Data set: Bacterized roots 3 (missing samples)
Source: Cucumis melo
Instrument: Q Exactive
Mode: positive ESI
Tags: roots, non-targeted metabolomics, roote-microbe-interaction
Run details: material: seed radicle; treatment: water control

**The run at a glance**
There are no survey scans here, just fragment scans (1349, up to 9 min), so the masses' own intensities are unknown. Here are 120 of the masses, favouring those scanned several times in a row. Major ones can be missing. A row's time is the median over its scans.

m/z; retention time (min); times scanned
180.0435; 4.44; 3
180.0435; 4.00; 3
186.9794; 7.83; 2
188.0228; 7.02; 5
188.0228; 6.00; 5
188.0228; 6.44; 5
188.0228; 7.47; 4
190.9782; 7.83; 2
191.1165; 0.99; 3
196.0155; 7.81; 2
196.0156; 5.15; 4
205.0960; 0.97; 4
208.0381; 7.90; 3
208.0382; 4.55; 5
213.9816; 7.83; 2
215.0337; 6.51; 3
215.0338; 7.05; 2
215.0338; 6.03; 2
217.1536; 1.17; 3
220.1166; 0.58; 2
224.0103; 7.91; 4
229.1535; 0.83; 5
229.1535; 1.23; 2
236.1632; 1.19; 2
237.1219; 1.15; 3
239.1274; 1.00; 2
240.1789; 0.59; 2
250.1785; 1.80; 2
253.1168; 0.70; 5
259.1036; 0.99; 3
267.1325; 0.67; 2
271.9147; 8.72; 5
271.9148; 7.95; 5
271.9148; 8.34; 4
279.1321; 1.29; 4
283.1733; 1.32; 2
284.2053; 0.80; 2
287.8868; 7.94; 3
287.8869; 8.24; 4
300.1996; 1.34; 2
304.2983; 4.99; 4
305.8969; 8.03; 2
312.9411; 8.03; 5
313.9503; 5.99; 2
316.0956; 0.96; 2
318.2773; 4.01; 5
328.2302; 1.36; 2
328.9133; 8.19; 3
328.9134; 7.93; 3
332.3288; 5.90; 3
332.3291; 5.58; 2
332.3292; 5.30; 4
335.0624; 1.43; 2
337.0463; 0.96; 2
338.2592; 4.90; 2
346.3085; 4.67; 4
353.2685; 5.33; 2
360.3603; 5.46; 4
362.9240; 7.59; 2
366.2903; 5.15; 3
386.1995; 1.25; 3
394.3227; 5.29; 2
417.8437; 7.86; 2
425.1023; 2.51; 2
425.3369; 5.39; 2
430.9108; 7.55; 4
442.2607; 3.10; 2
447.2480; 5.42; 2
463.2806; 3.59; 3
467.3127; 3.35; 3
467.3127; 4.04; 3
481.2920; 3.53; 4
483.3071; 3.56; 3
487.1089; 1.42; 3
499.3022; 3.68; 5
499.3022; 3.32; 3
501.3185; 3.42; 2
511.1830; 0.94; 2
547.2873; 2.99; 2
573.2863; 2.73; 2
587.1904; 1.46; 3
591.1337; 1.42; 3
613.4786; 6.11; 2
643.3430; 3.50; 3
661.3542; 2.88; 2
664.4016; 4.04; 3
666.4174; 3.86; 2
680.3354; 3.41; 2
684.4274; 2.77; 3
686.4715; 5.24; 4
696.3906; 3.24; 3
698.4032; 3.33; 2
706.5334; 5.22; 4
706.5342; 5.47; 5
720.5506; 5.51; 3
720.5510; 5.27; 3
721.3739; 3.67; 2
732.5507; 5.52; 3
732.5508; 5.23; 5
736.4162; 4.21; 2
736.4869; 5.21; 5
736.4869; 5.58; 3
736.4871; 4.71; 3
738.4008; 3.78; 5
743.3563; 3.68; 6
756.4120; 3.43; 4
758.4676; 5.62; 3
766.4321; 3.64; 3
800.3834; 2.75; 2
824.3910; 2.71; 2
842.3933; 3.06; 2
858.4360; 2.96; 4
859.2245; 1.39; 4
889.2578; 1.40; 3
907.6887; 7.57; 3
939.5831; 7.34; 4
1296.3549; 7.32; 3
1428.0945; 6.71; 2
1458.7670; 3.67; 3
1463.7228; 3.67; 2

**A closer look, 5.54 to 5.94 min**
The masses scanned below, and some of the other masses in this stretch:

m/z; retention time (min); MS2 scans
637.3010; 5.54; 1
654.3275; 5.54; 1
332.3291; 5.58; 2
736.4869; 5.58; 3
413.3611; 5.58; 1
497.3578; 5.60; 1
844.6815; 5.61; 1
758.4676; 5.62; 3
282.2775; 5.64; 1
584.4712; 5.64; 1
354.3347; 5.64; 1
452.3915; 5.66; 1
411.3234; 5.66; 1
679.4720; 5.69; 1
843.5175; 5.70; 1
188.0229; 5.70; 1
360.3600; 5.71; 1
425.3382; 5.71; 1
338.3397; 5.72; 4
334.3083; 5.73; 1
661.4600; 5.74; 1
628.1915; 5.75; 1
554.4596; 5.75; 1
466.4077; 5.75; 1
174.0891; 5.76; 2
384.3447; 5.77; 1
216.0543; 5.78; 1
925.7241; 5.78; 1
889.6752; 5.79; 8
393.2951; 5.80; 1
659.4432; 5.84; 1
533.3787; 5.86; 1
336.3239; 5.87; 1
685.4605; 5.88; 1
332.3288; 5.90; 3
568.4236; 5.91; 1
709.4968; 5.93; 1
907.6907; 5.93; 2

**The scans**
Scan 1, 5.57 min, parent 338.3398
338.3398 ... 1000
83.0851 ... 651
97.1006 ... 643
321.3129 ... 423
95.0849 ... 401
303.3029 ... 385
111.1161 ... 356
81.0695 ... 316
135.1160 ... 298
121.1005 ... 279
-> Losses from the precursor: NH3 to 321.3129, H2O + NH3 to 303.3029. Fragments: 321.3129 C22H41O+, 97.1006 C7H13+, 83.0851 C6H11+. Likely formula C22H43NO ([M+H]+, ion C22H44NO+). Likely class: Fatty Acyls.

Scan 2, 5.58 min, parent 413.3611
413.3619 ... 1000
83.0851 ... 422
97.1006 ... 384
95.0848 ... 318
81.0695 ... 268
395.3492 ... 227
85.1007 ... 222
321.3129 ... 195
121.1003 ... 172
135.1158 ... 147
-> Likely the lipid MG 22:1 (C25H48O4, [M+H]+).

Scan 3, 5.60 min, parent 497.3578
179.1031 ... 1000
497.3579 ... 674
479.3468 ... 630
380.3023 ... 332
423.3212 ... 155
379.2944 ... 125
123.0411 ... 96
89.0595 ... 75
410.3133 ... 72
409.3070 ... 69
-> Losses from the precursor: H2O to 479.3468. Small ions: 89.0595 C4H9O2+. Candidate ion formulas, none certain: C30H50NaO4+, score 0.58. Top candidate: [M+Na]+ of C30H50O4. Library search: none.

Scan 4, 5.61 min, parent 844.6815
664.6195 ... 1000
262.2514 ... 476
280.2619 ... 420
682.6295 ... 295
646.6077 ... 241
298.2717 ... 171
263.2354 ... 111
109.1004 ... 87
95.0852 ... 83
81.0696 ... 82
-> Losses from the precursor: C6H10O5 to 682.6295, C6H12O6 to 664.6195. Tentatively the lipid HexCer 42:1;O4 (C48H93NO10, [M+H]+).

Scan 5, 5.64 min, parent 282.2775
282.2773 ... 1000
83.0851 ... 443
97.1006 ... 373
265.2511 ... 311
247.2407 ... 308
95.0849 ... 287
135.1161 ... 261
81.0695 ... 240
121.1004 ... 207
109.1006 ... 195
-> Losses from the precursor: NH3 to 265.2511, H2O + NH3 to 247.2407. Tentatively the lipid FA 18:1 amide (C18H35NO, [M+H]+).

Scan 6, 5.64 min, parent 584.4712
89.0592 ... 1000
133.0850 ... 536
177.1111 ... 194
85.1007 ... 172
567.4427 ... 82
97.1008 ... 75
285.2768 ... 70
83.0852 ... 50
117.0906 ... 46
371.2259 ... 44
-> [M+NH4]+ of C30H62O9; a weak lead is CCCCCCCCCCCCCCOCCOCCOCCOCCOCCOCCOCCOCCO or something close to it.

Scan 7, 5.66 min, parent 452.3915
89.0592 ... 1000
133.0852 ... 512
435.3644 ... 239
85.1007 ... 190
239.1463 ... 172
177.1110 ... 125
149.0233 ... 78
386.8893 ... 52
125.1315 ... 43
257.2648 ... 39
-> Losses from the precursor: NH3 to 435.3644. [M+NH4]+ of C24H50O6; a weak lead is CCCCCCCCCCCCCCOCCOCCOCCOCCOCCO or something close to it. Likely class: Organooxygen compounds.

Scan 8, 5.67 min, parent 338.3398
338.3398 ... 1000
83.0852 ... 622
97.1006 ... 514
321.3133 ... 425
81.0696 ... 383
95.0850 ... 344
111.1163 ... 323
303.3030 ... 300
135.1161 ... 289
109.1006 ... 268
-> Losses from the precursor: NH3 to 321.3133, H2O + NH3 to 303.3030. Peaks explained: 321.3133 C22H41O+, 97.1006 C7H13+, 83.0852 C6H11+, 81.0696 C6H9+. Likely formula C22H43NO ([M+H]+, ion C22H44NO+).

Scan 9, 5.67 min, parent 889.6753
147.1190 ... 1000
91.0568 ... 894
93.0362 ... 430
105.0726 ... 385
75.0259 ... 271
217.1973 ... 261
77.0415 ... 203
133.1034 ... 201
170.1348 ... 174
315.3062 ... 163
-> Formula: undetermined. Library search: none.

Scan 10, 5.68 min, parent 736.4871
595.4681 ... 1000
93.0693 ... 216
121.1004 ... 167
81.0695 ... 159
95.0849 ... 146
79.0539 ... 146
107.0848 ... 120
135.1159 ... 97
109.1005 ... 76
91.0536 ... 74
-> Assigned product ions: 121.1004 C9H13+, 95.0849 C7H11+, 93.0693 C7H9+, 81.0695 C6H9+. phosphatidylethanolamine; PE 36:6; C41H70NO8P; [M+H]+.

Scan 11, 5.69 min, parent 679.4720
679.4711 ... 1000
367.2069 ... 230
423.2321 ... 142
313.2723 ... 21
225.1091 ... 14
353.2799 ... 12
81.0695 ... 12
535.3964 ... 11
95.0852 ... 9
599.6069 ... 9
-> Best ion formula, uncertain: C37H68NaO9+. This ion alone may not settle the call.

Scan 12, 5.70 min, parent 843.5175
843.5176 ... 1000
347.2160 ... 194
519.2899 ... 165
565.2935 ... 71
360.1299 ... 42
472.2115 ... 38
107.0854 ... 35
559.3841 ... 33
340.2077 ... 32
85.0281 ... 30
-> Small ions: 107.0854 C8H11+, 85.0281 C4H5O2+. Formula: undetermined. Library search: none.

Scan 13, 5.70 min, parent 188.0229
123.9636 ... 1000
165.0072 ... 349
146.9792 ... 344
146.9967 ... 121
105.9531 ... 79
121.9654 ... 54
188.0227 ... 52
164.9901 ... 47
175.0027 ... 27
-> Reads as iron adduct ion (FeC5H12N2O2+).

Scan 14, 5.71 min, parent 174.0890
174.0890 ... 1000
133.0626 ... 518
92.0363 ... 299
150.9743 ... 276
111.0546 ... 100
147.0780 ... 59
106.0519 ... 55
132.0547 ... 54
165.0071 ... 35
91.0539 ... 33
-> Losses from the precursor: HCN to 147.0780. Small ions: 132.0547 C7H6N3+, 91.0539 C7H7+. Formula: undetermined. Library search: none.

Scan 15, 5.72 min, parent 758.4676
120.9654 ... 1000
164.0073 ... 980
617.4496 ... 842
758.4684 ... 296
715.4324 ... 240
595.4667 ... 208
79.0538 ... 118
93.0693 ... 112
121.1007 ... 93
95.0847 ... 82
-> Comes out with scan 10, and together they fit one molecule, C41H70NO8P, as [M+H]+ there and [M+Na]+ here. The ion is then C41H70NNaO8P+.

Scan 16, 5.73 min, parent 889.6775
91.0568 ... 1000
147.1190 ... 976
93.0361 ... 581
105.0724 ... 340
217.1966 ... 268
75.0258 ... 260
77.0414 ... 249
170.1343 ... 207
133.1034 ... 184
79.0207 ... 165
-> Formula: undetermined. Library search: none.

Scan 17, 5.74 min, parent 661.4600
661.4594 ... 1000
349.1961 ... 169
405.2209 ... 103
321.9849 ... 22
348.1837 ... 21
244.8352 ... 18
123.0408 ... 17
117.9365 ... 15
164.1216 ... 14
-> Fragment formulas: 405.2209 C21H34NaO6+, 349.1961 C18H30NaO5+, 123.0408 C5H8NaO2+. Best ion formula, uncertain: C37H66NaO8+.

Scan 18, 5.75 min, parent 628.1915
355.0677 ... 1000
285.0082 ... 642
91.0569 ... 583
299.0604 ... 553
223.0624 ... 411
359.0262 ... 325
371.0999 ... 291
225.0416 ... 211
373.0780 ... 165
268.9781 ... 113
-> Likely siloxane background ion.

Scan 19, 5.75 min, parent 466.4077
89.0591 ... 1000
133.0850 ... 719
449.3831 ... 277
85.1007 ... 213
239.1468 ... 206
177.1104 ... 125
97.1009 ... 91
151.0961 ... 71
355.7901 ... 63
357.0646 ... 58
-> Fragment formulas: 239.1468 C10H23O6+, 85.1007 C6H13+. [M+NH4]+ of C25H52O6; a weak lead is CCCCCCCCCCCCCCCOCCOCCOCCOCCOCCO or something close to it. Likely class: Organooxygen compounds.

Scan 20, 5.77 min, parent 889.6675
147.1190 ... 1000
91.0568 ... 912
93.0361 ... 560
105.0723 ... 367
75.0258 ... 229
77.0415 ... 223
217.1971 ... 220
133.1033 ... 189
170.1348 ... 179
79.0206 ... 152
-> Formula: undetermined. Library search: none.

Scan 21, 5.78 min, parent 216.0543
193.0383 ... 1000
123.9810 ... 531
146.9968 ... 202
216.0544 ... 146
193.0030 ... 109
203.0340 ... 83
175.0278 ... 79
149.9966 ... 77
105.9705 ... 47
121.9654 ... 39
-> Reads as iron adduct ion (FeC7H16N2O2+).

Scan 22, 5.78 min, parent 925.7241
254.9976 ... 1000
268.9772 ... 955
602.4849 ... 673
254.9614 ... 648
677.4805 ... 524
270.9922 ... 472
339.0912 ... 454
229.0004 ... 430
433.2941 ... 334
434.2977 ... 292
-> Formula: undetermined. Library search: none.

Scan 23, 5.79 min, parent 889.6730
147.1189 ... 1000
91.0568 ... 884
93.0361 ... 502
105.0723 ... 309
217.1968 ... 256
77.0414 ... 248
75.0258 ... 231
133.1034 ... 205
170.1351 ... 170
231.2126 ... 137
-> Formula: undetermined. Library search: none.

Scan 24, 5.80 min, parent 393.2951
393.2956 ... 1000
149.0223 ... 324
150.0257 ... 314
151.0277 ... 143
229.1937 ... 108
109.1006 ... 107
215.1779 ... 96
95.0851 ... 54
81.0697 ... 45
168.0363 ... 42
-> Best ion formula, uncertain: C22H42NaO4+. This spectrum alone may not be enough to confirm it.

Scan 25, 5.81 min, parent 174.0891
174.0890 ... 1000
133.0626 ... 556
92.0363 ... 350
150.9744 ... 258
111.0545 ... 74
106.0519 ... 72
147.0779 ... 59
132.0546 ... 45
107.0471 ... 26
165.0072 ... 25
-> Losses from the precursor: HCN to 147.0779. Small ions: 132.0546 C7H6N3+. Formula: undetermined. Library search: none.

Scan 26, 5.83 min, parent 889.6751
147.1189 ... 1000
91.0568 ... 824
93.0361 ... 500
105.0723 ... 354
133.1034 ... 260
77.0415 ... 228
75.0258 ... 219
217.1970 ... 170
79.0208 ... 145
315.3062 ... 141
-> Formula: undetermined. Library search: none.

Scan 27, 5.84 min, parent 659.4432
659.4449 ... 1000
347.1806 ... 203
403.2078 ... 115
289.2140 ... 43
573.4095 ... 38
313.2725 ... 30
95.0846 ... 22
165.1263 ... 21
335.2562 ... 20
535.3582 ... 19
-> Best ion formula, uncertain: C37H64NaO8+.

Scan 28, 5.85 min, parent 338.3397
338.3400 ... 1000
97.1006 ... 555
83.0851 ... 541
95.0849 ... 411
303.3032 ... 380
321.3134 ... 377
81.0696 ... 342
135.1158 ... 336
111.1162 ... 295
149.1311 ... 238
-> Losses from the precursor: NH3 to 321.3134, H2O + NH3 to 303.3032. Assigned product ions: 321.3134 C22H41O+, 303.3032 C22H39+, 97.1006 C7H13+, 95.0849 C7H11+, 83.0851 C6H11+, 81.0696 C6H9+. Likely formula C22H43NO ([M+H]+, ion C22H44NO+). Likely class: Fatty Acyls.

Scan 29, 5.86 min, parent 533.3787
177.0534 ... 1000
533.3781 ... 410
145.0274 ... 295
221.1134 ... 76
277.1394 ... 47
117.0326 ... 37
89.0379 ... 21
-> Assigned ions: 177.0534 C10H9O3+, 145.0274 C9H5O2+. [M+H]+ of C32H52O6; probably COc1cc(C=CC(=O)OCCCCCCCCCCCCCCCCCCCCCC(=O)O)ccc1O or a near isomer. Likely class: Cinnamic acids and derivatives.

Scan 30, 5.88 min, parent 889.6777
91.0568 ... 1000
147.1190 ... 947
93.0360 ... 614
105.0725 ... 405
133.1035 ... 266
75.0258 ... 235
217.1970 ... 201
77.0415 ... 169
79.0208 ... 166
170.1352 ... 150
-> Formula: undetermined. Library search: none.

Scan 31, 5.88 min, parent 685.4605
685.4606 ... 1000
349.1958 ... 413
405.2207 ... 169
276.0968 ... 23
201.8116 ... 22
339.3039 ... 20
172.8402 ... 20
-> Candidate ion formulas, none certain: C39H66NaO8+, score 0.13. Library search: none.

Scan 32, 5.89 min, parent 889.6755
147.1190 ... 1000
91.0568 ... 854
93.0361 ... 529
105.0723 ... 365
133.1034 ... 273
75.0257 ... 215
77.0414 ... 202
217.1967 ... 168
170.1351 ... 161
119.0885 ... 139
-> Formula: undetermined. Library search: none.

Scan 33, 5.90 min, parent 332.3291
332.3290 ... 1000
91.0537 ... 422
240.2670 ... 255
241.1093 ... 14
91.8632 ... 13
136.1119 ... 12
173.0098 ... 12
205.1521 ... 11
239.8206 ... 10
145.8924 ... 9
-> [M]+ of C23H42N; a weak lead is Benzyl-dimethyl-tetradecylammonium, CCCCCCCCCCCCCC[N+](C)(C)Cc1ccccc1 or something close to it.

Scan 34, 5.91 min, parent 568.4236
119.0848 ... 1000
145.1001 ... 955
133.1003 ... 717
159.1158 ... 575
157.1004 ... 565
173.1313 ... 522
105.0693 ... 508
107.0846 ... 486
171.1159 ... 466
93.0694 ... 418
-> Small ions: 159.1158 C12H15+, 157.1004 C12H13+, 145.1001 C11H13+, 133.1003 C10H13+, 119.0848 C9H11+. Candidate ion formulas, none certain: C36H59NO2P+, score 0.10. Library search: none.

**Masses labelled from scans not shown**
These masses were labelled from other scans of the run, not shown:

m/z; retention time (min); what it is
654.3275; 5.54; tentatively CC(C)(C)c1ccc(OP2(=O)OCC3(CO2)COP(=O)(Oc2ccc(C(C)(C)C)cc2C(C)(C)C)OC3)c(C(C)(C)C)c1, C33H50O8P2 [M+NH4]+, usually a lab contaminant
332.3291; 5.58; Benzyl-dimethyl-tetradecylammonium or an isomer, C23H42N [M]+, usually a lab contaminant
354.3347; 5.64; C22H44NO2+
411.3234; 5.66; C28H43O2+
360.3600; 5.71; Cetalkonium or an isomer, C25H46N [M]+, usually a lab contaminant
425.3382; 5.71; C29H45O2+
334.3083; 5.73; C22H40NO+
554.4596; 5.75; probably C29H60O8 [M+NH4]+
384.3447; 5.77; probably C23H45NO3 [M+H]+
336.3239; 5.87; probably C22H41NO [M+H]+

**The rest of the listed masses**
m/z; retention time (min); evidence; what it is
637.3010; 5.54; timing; probably [M+H]+ of the molecule that gives 654.3275 (C33H50O8P2), usually a lab contaminant
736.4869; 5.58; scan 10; PE 36:6, C41H70NO8P [M+H]+
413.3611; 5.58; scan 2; likely MG 22:1, C25H48O4 [M+H]+
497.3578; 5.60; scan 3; unknown
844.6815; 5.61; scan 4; tentatively HexCer 42:1;O4, C48H93NO10 [M+H]+
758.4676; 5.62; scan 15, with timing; probably [M+Na]+ of the molecule that gives 736.4869 (PE 36:6)
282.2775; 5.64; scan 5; tentatively FA 18:1 amide, C18H35NO [M+H]+, usually a lab contaminant
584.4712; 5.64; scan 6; tentatively CCCCCCCCCCCCCCOCCOCCOCCOCCOCCOCCOCCOCCO or an isomer, C30H62O9 [M+NH4]+, usually a lab contaminant
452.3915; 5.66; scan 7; tentatively CCCCCCCCCCCCCCOCCOCCOCCOCCOCCO or an isomer, C24H50O6 [M+NH4]+, usually a lab contaminant
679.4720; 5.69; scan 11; tentatively C37H68NaO9+
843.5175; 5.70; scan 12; unknown
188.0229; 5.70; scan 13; probably an iron adduct ion
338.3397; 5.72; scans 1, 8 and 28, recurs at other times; probably C22H43NO [M+H]+ (perhaps background, or a peak's tail)
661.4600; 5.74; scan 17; tentatively C37H66NaO8+
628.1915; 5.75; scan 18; probably a siloxane background ion
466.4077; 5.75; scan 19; tentatively CCCCCCCCCCCCCCCOCCOCCOCCOCCOCCO or an isomer, C25H52O6 [M+NH4]+, usually a lab contaminant
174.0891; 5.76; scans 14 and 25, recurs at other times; unknown (perhaps background, or a peak's tail)
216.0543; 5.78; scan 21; probably an iron adduct ion
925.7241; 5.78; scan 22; unknown
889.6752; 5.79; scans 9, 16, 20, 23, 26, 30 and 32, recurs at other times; unknown (perhaps background, or a peak's tail)
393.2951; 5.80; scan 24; tentatively C22H42NaO4+
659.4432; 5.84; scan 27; tentatively C37H64NaO8+
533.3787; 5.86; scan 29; likely COc1cc(C=CC(=O)OCCCCCCCCCCCCCCCCCCCCCC(=O)O)ccc1O or an isomer, C32H52O6 [M+H]+
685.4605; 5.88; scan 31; unknown
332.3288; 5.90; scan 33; tentatively Benzyl-dimethyl-tetradecylammonium or an isomer, C23H42N [M]+, usually a lab contaminant
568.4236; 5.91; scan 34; unknown
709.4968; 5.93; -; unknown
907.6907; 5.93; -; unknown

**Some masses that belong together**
- At 5.54 min, 2 masses probably come from one molecule, tentatively CC(C)(C)c1ccc(OP2(=O)OCC3(CO2)COP(=O)(Oc2ccc(C(C)(C)C)cc2C(C)(C)C)OC3)c(C(C)(C)C)c1 (C33H50O8P2), usually a lab contaminant: 654.3275 [M+NH4]+ and 637.3010 [M+H]+.
- At 5.58 min, 2 masses probably come from one molecule, PE 36:6 (C41H70NO8P): 736.4869 [M+H]+ and 758.4676 [M+Na]+.